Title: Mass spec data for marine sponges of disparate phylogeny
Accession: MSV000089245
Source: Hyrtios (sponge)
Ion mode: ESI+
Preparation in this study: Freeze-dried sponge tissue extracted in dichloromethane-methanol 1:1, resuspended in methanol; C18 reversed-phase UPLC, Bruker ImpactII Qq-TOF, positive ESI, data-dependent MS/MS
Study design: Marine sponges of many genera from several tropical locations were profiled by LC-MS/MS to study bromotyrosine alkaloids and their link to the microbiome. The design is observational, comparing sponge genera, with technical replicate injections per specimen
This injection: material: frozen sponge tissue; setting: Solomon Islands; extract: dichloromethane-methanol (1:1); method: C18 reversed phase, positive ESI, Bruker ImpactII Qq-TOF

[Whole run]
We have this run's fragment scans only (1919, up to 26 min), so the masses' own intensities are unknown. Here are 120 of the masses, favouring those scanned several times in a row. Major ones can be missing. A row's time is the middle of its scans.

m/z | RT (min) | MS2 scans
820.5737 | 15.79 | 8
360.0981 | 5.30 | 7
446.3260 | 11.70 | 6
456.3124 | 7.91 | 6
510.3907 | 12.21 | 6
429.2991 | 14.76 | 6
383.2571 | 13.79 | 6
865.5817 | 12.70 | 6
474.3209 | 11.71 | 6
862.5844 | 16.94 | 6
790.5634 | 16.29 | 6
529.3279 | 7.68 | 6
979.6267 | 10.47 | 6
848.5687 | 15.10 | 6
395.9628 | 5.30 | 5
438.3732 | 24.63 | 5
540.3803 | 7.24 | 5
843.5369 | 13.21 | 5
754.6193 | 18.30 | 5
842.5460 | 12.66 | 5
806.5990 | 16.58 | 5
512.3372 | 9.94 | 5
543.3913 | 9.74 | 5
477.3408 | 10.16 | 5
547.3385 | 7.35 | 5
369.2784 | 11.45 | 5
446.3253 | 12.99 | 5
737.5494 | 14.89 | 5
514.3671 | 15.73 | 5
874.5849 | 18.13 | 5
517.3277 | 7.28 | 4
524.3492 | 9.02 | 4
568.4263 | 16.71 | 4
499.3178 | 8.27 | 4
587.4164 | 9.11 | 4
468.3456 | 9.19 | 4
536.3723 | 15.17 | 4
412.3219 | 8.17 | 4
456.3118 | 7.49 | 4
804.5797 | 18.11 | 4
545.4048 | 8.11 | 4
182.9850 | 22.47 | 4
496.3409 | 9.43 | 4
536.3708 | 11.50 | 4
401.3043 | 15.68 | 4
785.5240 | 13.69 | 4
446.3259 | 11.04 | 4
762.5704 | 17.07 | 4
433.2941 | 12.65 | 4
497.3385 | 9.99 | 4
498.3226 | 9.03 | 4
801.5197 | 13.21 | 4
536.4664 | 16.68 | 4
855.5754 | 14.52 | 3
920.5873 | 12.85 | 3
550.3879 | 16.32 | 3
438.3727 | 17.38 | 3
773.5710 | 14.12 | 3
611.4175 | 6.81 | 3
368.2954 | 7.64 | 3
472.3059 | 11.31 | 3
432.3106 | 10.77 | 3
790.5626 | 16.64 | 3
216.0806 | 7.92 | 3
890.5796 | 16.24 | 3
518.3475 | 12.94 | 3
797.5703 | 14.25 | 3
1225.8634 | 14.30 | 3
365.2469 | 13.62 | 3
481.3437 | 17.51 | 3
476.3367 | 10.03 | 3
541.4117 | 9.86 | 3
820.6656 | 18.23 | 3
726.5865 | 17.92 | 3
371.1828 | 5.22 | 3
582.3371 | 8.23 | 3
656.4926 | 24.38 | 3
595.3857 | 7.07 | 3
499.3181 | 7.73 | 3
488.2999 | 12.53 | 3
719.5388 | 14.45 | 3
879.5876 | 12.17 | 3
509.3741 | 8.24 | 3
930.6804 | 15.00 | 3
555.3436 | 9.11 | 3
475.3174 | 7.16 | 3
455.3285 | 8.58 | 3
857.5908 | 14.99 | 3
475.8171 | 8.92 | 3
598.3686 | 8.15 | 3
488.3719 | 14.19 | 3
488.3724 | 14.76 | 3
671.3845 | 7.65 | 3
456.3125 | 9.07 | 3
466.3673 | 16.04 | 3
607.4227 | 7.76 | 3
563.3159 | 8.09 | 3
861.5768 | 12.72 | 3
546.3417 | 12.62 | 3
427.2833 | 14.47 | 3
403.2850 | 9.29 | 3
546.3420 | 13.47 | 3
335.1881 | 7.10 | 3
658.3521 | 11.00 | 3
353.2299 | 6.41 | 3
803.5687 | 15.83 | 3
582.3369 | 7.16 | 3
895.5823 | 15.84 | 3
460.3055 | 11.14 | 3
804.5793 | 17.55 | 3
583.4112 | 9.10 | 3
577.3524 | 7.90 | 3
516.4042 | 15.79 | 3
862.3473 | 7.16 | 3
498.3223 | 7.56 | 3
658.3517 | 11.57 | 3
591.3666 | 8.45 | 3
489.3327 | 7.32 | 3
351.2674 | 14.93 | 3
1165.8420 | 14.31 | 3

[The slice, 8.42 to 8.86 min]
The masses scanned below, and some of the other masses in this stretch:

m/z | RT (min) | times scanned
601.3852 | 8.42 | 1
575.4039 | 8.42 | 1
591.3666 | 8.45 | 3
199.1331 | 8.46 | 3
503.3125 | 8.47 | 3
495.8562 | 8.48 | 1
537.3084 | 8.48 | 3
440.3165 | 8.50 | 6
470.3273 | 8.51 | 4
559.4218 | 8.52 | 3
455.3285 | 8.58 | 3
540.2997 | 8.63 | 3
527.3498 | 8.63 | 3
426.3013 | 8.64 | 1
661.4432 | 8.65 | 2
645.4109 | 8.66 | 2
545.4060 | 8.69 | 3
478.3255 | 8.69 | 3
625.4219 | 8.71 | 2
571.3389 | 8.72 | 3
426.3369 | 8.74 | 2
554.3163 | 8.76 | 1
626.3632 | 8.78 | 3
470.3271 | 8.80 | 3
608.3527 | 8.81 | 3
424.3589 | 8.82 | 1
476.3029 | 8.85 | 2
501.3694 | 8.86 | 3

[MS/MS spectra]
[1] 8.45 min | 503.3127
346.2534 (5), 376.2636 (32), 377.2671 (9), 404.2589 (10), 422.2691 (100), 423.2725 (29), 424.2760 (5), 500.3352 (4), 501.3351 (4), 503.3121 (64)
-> Ion formula probably C28H43N2O6+. Estimated probability 0.79.
Fragment ions:
346.2534 C25H32N+
376.2636 C26H34NO+
404.2589 C27H34NO2+
422.2691 C27H36NO3+
503.3121 C28H43N2O6+ (precursor)

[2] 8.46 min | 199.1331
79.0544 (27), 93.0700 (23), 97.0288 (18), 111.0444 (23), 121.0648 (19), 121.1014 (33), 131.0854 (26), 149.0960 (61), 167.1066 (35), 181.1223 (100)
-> The ion is C11H19O3+. Estimated probability 1.00.
Fragment ions:
79.0544 C6H7+ (loss of C5H12O3)
93.0700 C7H9+ (loss of C4H10O3)
97.0288 C5H5O2+ (loss of C6H14O)
111.0444 C6H7O2+ (loss of C5H12O)
121.0648 C8H9O+
121.1014 C9H13+ (loss of C2H6O3)
131.0854 C10H11+
149.0960 C10H13O+
167.1066 C10H15O2+ (loss of CH4O)
181.1223 C11H17O2+ (loss of H2O)

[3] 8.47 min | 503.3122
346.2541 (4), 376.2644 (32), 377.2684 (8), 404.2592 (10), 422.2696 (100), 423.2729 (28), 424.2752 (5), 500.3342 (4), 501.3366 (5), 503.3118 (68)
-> Ion formula probably C28H43N2O6+. Estimated probability 0.79.
Fragment ions:
376.2644 C26H34NO+
404.2592 C27H34NO2+
422.2696 C27H36NO3+
503.3118 C28H43N2O6+ (precursor)

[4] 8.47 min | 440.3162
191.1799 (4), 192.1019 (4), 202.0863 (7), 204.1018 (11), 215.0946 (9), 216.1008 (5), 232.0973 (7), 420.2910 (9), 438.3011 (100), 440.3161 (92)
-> The ion is C28H42NO3+.

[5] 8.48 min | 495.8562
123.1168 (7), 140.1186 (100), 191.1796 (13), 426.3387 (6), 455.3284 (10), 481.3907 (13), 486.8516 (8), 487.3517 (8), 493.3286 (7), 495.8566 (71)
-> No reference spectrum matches. No formula scored well. Low-mass fragments fit 123.1168 C9H15+.

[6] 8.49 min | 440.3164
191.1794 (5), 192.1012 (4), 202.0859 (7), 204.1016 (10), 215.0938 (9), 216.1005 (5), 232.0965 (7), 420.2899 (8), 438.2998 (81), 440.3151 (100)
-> The ion is C28H42NO3+.

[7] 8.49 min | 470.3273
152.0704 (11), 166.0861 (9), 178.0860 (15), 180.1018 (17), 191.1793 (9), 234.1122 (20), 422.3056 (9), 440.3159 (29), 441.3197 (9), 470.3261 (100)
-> Ion formula probably C29H44NO4+. Estimated probability 0.61.
Fragment ions:
152.0704 C8H10NO2+
166.0861 C9H12NO2+
178.0860 C10H12NO2+
180.1018 C10H14NO2+
234.1122 C13H16NO3+
422.3056 C28H40NO2+ (loss of CH4O2)
440.3159 C28H42NO3+ (loss of CH2O)
470.3261 C29H44NO4+ (precursor)

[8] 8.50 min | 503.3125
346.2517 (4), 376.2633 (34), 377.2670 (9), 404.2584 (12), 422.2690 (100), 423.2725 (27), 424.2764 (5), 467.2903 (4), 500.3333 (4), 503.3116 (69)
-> Ion formula probably C28H43N2O6+. Estimated probability 0.79.
Fragment ions:
376.2633 C26H34NO+
404.2584 C27H34NO2+
422.2690 C27H36NO3+
503.3116 C28H43N2O6+ (precursor)

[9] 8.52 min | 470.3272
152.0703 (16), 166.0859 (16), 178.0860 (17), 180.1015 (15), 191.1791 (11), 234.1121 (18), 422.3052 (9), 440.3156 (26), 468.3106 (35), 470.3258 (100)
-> Ion formula probably C29H44NO4+. Estimated probability 0.61.
Fragment ions:
152.0703 C8H10NO2+
166.0859 C9H12NO2+
178.0860 C10H12NO2+
180.1015 C10H14NO2+
234.1121 C13H16NO3+
422.3052 C28H40NO2+ (loss of CH4O2)
440.3156 C28H42NO3+ (loss of CH2O)
470.3258 C29H44NO4+ (precursor)

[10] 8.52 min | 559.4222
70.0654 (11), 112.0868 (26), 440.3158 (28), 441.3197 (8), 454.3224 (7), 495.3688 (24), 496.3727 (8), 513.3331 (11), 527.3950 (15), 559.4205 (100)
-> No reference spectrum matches. Formula candidates: C32H55N4O4+ 0.08. Mass differences fit CH4O to 527.3950. Low-mass fragments fit 70.0654 C4H8N+. Often a marker: 70.0654 (proline immonium); isomers are possible.

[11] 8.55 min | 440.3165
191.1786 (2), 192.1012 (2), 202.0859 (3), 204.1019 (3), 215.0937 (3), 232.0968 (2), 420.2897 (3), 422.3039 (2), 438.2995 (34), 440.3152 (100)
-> The ion is C28H42NO3+.

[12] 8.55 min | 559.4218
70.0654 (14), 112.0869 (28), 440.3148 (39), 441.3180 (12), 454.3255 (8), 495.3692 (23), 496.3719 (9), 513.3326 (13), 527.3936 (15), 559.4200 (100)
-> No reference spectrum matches. No formula scored well. Mass differences fit CH4O to 527.3936. Low-mass fragments fit 70.0654 C4H8N+. Often a marker: 70.0654 (proline immonium); isomers are possible.

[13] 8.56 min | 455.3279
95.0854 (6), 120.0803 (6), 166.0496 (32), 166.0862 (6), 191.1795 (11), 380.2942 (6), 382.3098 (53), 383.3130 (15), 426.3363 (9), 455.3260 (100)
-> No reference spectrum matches. Formula candidates: C28H43N2O3+ 0.47. Mass differences fit C2H5NO2 to 380.2942. Low-mass fragments fit 120.0803 C8H10N+, 95.0854 C7H11+.

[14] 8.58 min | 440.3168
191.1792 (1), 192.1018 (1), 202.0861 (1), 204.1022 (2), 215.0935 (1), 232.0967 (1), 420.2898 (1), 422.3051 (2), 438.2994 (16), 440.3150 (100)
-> The ion is C28H42NO3+.

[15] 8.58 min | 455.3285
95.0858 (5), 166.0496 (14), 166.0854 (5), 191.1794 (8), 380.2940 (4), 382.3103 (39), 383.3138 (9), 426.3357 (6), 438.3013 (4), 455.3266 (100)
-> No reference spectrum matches. Formula candidates: C28H43N2O3+ 0.27. Mass differences fit NH3 to 438.3013. Low-mass fragments fit 95.0858 C7H11+.

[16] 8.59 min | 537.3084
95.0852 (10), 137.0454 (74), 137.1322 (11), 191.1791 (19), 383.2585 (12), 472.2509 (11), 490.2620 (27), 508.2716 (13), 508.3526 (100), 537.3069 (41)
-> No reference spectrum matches. No formula scored well. Low-mass fragments fit 137.1322 C10H17+, 95.0852 C7H11+.

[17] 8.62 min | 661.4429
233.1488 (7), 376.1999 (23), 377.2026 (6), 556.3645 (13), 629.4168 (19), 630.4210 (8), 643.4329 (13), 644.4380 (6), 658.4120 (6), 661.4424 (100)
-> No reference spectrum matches. Formula candidates: C37H61N2O8+ 0.23. Mass differences fit H2O to 643.4329, CH4O to 629.4168.

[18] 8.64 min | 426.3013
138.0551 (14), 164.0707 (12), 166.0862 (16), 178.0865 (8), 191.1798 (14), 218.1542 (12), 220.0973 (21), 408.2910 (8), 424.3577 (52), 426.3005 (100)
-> Ion formula probably C27H40NO3+. Estimated probability 0.63.
Fragment ions:
138.0551 C7H8NO2+
164.0707 C9H10NO2+
166.0862 C9H12NO2+
178.0865 C10H12NO2+
218.1542 C14H20NO+
220.0973 C12H14NO3+
408.2910 C27H38NO2+ (loss of H2O)
426.3005 C27H40NO3+ (precursor)

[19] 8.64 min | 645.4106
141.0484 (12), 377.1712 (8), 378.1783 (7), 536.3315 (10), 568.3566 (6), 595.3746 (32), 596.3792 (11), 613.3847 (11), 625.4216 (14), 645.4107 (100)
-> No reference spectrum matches. No formula scored well. Mass differences fit CH4O to 613.3847.

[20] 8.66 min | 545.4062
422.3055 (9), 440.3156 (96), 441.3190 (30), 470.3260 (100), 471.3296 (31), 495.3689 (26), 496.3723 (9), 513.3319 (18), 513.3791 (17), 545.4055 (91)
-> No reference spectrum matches. Formula candidates: C31H53N4O4+ 0.35. Mass differences fit CH4O to 513.3791.

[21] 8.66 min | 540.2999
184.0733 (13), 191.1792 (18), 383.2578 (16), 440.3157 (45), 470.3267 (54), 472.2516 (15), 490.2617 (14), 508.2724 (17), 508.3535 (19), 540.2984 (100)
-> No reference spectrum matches. No formula scored well. Mass differences fit CH4O to 508.2724.

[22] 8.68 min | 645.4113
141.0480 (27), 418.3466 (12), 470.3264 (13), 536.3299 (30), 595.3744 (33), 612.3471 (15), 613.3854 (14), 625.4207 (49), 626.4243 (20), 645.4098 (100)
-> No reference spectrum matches. No formula scored well. Mass differences fit CH4O to 613.3854.

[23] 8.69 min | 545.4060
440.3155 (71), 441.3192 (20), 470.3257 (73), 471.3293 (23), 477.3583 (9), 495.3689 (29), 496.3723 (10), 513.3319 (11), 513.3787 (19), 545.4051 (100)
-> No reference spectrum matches. Formula candidates: C31H53N4O4+ 0.39. Mass differences fit CH4O to 513.3787.

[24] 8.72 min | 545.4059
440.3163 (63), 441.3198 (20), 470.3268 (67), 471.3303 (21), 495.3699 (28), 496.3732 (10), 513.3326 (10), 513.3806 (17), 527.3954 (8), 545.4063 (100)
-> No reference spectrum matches. Formula candidates: C31H53N4O4+ 0.38. Mass differences fit H2O to 527.3954, CH4O to 513.3806.

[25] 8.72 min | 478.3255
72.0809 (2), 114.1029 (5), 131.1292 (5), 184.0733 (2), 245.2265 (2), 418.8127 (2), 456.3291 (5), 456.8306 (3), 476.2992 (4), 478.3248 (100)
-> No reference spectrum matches. No formula scored well. Low-mass fragments fit 131.1292 C5H15N4+, 72.0809 C4H10N+.

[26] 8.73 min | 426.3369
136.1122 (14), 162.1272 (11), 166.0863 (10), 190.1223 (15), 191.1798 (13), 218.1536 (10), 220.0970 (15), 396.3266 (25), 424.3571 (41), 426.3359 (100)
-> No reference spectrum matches. No formula scored well. Mass differences fit CH2O to 396.3266. Low-mass fragments fit 162.1272 C11H16N+, 136.1122 C9H14N+.

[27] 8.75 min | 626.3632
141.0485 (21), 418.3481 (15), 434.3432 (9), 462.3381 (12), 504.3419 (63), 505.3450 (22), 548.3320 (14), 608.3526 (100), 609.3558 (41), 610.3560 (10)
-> Ion formula probably C35H52N3O5S+. Estimated probability 0.51.
Fragment ions:
141.0485 C6H9N2S+
434.3432 C27H48NOS+ (loss of C8H4N2O4)
548.3320 C33H46N3O2S+ (loss of C2H6O3)
608.3526 C35H50N3O4S+ (loss of H2O)

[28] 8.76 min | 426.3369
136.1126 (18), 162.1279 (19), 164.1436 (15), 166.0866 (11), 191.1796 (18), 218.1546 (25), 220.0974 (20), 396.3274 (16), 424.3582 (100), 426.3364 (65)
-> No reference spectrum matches. No formula scored well. Mass differences fit CH2O to 396.3274. Low-mass fragments fit 166.0866 C9H12NO2+, 164.1436 C11H18N+, 162.1279 C11H16N+, 136.1126 C9H14N+.

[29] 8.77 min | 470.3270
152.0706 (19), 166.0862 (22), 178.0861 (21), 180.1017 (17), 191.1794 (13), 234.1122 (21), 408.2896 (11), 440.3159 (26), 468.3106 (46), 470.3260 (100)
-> Ion formula probably C29H44NO4+. Estimated probability 0.61.
Fragment ions:
152.0706 C8H10NO2+
166.0862 C9H12NO2+
178.0861 C10H12NO2+
180.1017 C10H14NO2+
234.1122 C13H16NO3+
408.2896 C27H38NO2+ (loss of C2H6O2)
440.3159 C28H42NO3+ (loss of CH2O)
470.3260 C29H44NO4+ (precursor)

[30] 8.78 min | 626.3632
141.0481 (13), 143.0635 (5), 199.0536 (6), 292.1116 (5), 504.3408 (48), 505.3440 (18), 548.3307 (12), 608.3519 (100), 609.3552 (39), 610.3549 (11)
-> Ion formula probably C35H52N3O5S+. Estimated probability 0.51.
Fragment ions:
141.0481 C6H9N2S+
143.0635 C6H11N2S+
548.3307 C33H46N3O2S+ (loss of C2H6O3)
608.3519 C35H50N3O4S+ (loss of H2O)

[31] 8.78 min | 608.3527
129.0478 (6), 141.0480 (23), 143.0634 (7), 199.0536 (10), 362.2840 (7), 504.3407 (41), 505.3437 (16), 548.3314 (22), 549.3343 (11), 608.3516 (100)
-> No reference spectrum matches. No formula scored well. Mass differences fit C2H4O2 to 548.3314.

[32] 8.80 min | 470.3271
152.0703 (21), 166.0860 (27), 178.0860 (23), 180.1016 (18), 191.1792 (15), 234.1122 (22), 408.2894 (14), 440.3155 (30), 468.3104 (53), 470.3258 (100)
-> Ion formula probably C29H44NO4+. Estimated probability 0.61.
Fragment ions:
152.0703 C8H10NO2+
166.0860 C9H12NO2+
178.0860 C10H12NO2+
180.1016 C10H14NO2+
234.1122 C13H16NO3+
408.2894 C27H38NO2+ (loss of C2H6O2)
440.3155 C28H42NO3+ (loss of CH2O)
470.3258 C29H44NO4+ (precursor)

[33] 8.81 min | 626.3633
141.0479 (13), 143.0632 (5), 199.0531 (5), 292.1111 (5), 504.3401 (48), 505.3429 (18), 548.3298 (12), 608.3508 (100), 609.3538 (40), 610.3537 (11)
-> Ion formula probably C35H52N3O5S+. Estimated probability 0.51.
Fragment ions:
141.0479 C6H9N2S+
143.0632 C6H11N2S+
548.3298 C33H46N3O2S+ (loss of C2H6O3)
608.3508 C35H50N3O4S+ (loss of H2O)

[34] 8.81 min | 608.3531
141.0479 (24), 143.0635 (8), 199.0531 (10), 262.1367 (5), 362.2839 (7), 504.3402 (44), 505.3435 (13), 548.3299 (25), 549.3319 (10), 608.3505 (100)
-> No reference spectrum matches. No formula scored well. Mass differences fit C2H4O2 to 548.3299.

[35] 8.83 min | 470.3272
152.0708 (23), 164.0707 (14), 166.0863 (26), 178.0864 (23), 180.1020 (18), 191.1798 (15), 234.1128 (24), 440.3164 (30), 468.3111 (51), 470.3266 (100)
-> Ion formula probably C29H44NO4+. Estimated probability 0.61.
Fragment ions:
152.0708 C8H10NO2+
164.0707 C9H10NO2+
166.0863 C9H12NO2+
178.0864 C10H12NO2+
180.1020 C10H14NO2+
234.1128 C13H16NO3+
440.3164 C28H42NO3+ (loss of CH2O)
470.3266 C29H44NO4+ (precursor)

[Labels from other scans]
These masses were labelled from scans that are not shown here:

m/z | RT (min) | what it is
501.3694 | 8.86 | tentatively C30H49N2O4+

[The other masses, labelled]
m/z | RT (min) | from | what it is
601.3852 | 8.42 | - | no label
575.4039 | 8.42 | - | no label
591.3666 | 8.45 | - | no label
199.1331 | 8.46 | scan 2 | C11H19O3+
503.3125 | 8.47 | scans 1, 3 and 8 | tentatively C28H43N2O6+
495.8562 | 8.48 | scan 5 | no label
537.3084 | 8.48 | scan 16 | no label
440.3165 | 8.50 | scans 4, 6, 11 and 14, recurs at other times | probably C28H42NO3+ (perhaps background, or a peak's tail)
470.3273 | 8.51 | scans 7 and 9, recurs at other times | tentatively C29H44NO4+ (perhaps background, or a peak's tail)
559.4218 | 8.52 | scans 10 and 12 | no label
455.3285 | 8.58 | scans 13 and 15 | no label
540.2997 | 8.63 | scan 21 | no label
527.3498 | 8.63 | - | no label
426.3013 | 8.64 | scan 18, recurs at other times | tentatively C27H40NO3+ (perhaps background, or a peak's tail)
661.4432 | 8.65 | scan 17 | no label
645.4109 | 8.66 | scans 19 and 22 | no label
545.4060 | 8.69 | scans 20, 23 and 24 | no label
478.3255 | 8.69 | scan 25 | no label
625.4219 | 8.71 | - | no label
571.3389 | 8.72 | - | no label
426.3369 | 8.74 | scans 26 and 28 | no label
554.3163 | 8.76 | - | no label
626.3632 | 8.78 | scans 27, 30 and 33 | tentatively C35H52N3O5S+
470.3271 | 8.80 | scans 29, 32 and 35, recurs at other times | tentatively C29H44NO4+ (perhaps background, or a peak's tail)
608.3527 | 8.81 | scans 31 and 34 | no label
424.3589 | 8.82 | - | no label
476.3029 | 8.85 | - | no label